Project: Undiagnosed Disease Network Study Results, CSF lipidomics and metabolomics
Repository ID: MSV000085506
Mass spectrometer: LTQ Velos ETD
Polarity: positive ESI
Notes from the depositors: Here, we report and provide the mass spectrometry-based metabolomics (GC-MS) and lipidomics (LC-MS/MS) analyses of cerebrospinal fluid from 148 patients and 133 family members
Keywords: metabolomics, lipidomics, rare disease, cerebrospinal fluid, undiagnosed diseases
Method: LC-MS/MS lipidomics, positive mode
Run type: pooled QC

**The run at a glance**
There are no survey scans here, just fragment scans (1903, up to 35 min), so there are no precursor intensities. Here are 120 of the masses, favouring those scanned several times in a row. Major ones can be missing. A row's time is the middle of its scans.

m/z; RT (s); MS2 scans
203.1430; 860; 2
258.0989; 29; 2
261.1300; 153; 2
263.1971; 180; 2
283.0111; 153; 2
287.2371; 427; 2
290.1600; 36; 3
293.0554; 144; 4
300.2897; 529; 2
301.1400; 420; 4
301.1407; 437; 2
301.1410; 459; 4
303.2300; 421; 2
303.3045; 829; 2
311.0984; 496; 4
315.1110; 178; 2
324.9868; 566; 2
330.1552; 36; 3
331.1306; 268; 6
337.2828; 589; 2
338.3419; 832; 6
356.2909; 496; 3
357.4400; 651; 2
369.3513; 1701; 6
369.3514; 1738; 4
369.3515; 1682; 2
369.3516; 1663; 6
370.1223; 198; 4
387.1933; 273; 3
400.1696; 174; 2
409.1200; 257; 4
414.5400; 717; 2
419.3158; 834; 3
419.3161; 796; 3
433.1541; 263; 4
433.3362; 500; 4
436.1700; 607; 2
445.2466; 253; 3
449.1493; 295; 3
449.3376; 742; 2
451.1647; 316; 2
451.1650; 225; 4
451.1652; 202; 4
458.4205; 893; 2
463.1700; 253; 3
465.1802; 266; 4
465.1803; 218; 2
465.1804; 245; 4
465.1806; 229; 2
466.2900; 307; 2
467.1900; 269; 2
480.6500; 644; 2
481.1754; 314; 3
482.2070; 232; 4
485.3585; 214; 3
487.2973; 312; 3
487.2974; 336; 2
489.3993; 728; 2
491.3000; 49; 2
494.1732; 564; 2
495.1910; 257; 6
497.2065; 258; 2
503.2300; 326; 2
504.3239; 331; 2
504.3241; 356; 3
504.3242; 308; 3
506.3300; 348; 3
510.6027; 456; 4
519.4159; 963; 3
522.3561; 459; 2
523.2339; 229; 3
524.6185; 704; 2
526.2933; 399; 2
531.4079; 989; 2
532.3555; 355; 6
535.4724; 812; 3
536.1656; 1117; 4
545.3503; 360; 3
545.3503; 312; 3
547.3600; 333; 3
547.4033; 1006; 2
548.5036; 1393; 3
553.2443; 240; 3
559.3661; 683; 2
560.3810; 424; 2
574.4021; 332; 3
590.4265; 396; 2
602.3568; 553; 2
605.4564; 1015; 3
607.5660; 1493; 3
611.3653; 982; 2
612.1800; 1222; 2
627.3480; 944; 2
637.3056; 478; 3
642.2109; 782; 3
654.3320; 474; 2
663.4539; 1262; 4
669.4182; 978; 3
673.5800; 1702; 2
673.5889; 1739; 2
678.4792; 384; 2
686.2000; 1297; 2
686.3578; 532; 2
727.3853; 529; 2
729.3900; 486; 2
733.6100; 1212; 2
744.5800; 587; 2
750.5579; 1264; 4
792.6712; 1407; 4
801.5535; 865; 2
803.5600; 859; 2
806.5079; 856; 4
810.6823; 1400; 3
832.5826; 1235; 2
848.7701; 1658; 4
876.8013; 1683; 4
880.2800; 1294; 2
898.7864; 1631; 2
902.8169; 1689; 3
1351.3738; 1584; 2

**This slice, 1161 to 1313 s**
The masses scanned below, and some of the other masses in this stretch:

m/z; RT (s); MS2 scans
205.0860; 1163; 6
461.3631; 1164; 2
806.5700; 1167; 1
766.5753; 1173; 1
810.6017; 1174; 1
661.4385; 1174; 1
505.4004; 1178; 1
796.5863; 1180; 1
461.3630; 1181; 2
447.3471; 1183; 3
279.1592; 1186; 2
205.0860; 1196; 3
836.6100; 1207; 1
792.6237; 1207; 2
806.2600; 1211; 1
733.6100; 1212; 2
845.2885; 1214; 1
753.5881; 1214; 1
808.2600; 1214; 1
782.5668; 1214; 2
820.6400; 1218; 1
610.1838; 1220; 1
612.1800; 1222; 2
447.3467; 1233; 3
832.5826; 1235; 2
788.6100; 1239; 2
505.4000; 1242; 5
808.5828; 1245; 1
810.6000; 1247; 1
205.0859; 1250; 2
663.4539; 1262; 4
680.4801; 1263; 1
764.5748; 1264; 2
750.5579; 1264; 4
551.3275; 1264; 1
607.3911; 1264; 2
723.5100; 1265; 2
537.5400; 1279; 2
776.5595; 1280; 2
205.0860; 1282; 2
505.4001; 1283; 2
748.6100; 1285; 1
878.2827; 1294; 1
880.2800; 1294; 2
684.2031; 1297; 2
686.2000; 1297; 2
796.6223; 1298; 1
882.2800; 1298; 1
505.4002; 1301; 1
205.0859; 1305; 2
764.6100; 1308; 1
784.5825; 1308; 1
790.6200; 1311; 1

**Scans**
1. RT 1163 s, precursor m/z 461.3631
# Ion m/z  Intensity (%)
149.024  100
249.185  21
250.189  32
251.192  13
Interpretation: Ion C29H49O4+, likely [M+H]+ of C29H48O4; structure open. Likely class: Benzene and substituted derivatives.

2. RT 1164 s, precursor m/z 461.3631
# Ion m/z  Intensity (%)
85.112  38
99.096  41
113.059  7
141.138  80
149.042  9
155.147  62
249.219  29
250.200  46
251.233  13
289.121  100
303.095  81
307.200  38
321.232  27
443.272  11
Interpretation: Best ion formula, uncertain: C29H49O4+. A better scan would help confirm this. Much of the strong signal is not assigned to this ion.

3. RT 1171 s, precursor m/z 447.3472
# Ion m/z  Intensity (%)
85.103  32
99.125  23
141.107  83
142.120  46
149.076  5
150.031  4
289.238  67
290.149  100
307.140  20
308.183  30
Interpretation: Ion C28H47O4+, likely [M+H]+ of C28H46O4; structure open. Much of the strong signal is not assigned to this ion.

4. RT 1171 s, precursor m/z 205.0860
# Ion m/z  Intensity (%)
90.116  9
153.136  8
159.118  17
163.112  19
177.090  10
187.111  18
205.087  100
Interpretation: Mass differences fit CO to 177.090. Best ion formula, uncertain: C12H13O3+. A better scan would help confirm this.

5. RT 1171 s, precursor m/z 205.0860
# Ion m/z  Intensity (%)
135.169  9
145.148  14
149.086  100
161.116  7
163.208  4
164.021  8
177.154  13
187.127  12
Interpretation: Best ion formula, uncertain: C12H13O3+. A better scan would help confirm this. Much of the strong signal is not assigned to this ion.

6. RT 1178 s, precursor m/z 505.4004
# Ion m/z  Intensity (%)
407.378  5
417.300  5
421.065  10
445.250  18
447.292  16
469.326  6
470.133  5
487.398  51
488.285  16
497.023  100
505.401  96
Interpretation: Best ion formula, uncertain: C30H53N2O4+. A better scan would help confirm this. Much of the strong signal is not assigned to this ion.

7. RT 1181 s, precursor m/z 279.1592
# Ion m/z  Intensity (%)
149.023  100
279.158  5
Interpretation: Ion C16H23O4+, likely [M+H]+ of C16H22O4; structure open.
Possible structures for C16H22O4 [M+H]+ (probability):
  Dibutyl phthalate, CCCCOC(=O)c1ccccc1C(=O)OCCCC, p=0.35
  Diisobutyl phthalate, CC(C)COC(=O)c1ccccc1C(=O)OCC(C)C, p=0.07
  Octyl hydrogen phthalate, CCCCCCCCOC(=O)c1ccccc1C(=O)O, p=0.07
  something else, p=0.51

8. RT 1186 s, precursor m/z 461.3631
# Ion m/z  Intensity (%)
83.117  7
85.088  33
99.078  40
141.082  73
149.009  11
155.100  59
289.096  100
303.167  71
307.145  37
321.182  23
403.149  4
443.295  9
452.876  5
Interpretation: Ion formula C29H49O4+; adduct and structure open. A better scan would help confirm this. Much of the strong signal is not assigned to this ion.

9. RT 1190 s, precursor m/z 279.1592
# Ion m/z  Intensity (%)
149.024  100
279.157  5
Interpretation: Ion C16H23O4+, likely [M+H]+ of C16H22O4; structure open.
Possible structures for C16H22O4 [M+H]+ (probability):
  Dibutyl phthalate, CCCCOC(=O)c1ccccc1C(=O)OCCCC, p=0.35
  Diisobutyl phthalate, CC(C)COC(=O)c1ccccc1C(=O)OCC(C)C, p=0.06
  Octyl hydrogen phthalate, CCCCCCCCOC(=O)c1ccccc1C(=O)O, p=0.06
  something else, p=0.53

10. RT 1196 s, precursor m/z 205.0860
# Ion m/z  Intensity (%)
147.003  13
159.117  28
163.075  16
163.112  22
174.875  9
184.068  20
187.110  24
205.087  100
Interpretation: Mass differences fit C2H2O to 163.075. Best ion formula, uncertain: C12H13O3+. A better scan would help confirm this.

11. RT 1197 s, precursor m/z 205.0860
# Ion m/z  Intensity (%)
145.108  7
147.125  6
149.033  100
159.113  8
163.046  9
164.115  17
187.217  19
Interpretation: Best ion formula, uncertain: C12H13O3+. A better scan would help confirm this. Much of the strong signal is not assigned to this ion.

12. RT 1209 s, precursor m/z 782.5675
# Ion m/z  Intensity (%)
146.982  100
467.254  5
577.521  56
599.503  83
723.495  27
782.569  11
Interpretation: Peaks explained: 577.521 C37H69O4+, 146.982 C2H5NaO4P+. Lipid PC 34:1 (C42H82NO8P, [M+Na]+); chains and positions are not fixed.

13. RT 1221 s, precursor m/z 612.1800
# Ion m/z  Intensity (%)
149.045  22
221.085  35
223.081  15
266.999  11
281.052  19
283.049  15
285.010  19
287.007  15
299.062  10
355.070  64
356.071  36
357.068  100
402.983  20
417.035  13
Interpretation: Small ions: 149.045 C5H9O5+.

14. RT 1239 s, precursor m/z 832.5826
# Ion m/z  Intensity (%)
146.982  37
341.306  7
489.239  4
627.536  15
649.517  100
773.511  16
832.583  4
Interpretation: Mass differences fit C3H9N to 773.511. Tentatively the lipid PC 38:4 (C46H84NO8P, [M+Na]+).

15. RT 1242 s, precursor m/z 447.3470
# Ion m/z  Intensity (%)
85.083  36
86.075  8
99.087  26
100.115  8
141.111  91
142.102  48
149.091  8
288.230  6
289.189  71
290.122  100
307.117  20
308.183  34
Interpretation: Best ion formula, uncertain: C28H47O4+. A better scan would help confirm this. Much of the strong signal is not assigned to this ion.

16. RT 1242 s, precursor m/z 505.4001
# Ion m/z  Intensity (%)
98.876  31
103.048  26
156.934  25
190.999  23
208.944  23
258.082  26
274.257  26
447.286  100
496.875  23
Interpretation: Best ion formula, uncertain: C30H53N2O4+. A better scan would help confirm this. Much of the strong signal is not assigned to this ion.

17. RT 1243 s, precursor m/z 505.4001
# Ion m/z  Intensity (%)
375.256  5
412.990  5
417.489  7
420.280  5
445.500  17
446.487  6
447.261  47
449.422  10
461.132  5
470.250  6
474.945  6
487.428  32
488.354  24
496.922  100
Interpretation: Best ion formula, uncertain: C30H53N2O4+. A better scan would help confirm this. Much of the strong signal is not assigned to this ion.

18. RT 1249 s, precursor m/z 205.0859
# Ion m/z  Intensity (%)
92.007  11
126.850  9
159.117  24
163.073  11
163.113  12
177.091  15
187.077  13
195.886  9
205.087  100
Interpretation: Mass differences fit CO to 177.091. Best ion formula, uncertain: C12H13O3+.

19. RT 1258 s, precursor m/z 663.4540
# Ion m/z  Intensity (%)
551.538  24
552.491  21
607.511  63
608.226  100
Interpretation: Ion formula C42H64O4P+; adduct and structure open. A better scan would help confirm this. Much of the strong signal is not assigned to this ion.

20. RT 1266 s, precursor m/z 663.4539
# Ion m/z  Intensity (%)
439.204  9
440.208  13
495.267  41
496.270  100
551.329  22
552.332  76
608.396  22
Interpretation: Fragment formulas: 551.329 C34H48O4P+, 495.267 C30H40O4P+, 439.204 C26H32O4P+. Likely Tris(2,4-di-tert-butylphenyl)phosphate, CC(C)(C)c1ccc(OP(=O)(Oc2ccc(C(C)(C)C)cc2C(C)(C)C)Oc2ccc(C(C)(C)C)cc2C(C)(C)C)c(C(C)(C)C)c1 (C42H63O4P, [M+H]+).

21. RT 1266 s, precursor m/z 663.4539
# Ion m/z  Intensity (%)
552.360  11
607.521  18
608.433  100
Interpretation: Ion formula C42H64O4P+; adduct and structure open. A better scan would help confirm this.

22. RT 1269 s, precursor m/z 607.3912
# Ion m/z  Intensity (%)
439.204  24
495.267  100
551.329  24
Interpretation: Mass differences fit C4H8 to 551.329. Assigned ions: 551.329 C34H48O4P+, 495.267 C30H40O4P+. Ion C38H56O4P+, likely [M+H]+ of C38H55O4P; structure open.
Possible structures for C38H55O4P [M+H]+ (probability):
  CC(C)(C)c1ccc(OP(=O)(Oc2ccc(C(C)(C)C)cc2C(C)(C)C)Oc2ccc(C(C)(C)C)cc2C(C)(C)C)cc1 (in silico), p=0.16
  (2-tert-butylphenyl) bis(2,4-ditert-butylphenyl) phosphate, CC(C)(C)c1ccc(OP(=O)(Oc2ccccc2C(C)(C)C)Oc2ccc(C(C)(C)C)cc2C(C)(C)C)c(C(C)(C)C)c1, p=0.04
  something else, p=0.80

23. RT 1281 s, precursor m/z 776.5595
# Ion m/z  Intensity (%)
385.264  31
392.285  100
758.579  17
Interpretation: Best ion formula, uncertain: C45H79NO7P+.

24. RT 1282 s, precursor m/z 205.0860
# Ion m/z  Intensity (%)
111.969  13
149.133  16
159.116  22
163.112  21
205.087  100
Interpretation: Ion formula C12H13O3+; adduct and structure open. A better scan would help confirm this.

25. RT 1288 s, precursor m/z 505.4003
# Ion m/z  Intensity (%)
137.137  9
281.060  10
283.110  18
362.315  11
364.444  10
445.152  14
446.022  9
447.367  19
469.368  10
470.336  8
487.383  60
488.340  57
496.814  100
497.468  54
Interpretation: Best ion formula, uncertain: C30H53N2O4+. A better scan would help confirm this.

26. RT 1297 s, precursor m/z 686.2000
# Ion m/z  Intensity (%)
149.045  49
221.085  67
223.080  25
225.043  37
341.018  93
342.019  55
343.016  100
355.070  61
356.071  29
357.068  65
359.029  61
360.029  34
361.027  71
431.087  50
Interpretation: Small ions: 149.045 C5H9O5+.

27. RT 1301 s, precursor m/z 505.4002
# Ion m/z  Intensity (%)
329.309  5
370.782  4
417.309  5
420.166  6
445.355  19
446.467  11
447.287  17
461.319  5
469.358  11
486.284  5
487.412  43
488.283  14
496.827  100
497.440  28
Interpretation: Best ion formula, uncertain: C30H53N2O4+. A better scan would help confirm this. Much of the strong signal is not assigned to this ion.

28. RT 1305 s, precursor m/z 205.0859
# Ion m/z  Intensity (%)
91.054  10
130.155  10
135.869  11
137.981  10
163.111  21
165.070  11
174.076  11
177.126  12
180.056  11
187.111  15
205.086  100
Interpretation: Best ion formula, uncertain: C12H13O3+. A better scan would help confirm this.

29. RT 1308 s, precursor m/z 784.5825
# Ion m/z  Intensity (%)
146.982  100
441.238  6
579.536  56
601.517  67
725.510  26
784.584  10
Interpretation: Mass differences fit C3H9N to 725.510. Best ion formula, uncertain: C42H84NNaO8P+. Likely class: Glycerophospholipids.

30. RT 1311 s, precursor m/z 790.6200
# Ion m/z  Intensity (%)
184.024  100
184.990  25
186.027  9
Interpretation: Best ion formula, uncertain: C47H84NO8+.

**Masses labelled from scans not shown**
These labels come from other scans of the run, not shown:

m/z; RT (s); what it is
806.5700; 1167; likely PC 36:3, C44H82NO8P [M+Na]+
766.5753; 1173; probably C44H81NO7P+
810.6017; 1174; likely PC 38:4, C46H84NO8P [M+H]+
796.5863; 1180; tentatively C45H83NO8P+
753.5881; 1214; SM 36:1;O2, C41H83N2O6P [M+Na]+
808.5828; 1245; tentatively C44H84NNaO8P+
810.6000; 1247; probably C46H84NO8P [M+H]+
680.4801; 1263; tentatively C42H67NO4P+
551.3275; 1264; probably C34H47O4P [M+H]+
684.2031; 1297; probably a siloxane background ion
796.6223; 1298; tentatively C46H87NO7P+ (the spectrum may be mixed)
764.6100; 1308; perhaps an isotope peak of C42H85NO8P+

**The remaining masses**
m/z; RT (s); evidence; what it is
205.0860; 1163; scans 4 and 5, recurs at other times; tentatively C12H13O3+ (perhaps background, or a peak's tail)
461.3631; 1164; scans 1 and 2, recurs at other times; probably C29H48O4 [M+H]+ (perhaps background, or a peak's tail)
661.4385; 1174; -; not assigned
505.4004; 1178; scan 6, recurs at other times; tentatively C30H53N2O4+ (the spectrum may be mixed) (perhaps background, or a peak's tail)
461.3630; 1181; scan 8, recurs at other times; probably C29H49O4+ (the spectrum may be mixed) (perhaps background, or a peak's tail)
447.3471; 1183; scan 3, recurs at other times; probably C28H46O4 [M+H]+ (the spectrum may be mixed) (perhaps background, or a peak's tail)
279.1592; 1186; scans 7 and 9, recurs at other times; probably C16H22O4 [M+H]+ (perhaps background, or a peak's tail)
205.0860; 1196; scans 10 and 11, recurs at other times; tentatively C12H13O3+ (perhaps background, or a peak's tail)
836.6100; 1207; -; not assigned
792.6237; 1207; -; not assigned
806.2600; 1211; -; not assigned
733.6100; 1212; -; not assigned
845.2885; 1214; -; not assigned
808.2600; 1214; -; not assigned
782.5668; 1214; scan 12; PC 34:1, C42H82NO8P [M+Na]+
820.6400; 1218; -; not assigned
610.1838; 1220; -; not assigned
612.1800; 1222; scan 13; not assigned
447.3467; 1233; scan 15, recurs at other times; tentatively C28H47O4+ (the spectrum may be mixed) (perhaps background, or a peak's tail)
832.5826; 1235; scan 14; tentatively PC 38:4, C46H84NO8P [M+Na]+
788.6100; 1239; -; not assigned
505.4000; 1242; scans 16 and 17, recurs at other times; tentatively C30H53N2O4+ (the spectrum may be mixed) (perhaps background, or a peak's tail)
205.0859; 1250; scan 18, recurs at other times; tentatively C12H13O3+ (perhaps background, or a peak's tail)
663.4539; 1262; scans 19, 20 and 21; likely Tris(2,4-di-tert-butylphenyl)phosphate, C42H63O4P [M+H]+, usually a lab contaminant
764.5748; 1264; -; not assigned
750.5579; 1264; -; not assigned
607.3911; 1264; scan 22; probably C38H55O4P [M+H]+
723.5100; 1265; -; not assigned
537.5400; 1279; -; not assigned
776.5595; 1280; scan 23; tentatively C45H79NO7P+
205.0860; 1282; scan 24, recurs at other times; probably C12H13O3+ (perhaps background, or a peak's tail)
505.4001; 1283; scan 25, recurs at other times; tentatively C30H53N2O4+ (perhaps background, or a peak's tail)
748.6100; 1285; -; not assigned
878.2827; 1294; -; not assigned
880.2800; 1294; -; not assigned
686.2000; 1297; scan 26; not assigned
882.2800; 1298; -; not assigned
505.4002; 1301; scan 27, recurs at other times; tentatively C30H53N2O4+ (the spectrum may be mixed) (perhaps background, or a peak's tail)
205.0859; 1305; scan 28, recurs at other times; tentatively C12H13O3+ (perhaps background, or a peak's tail)
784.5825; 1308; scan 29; tentatively C42H84NNaO8P+
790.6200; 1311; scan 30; tentatively C47H84NO8+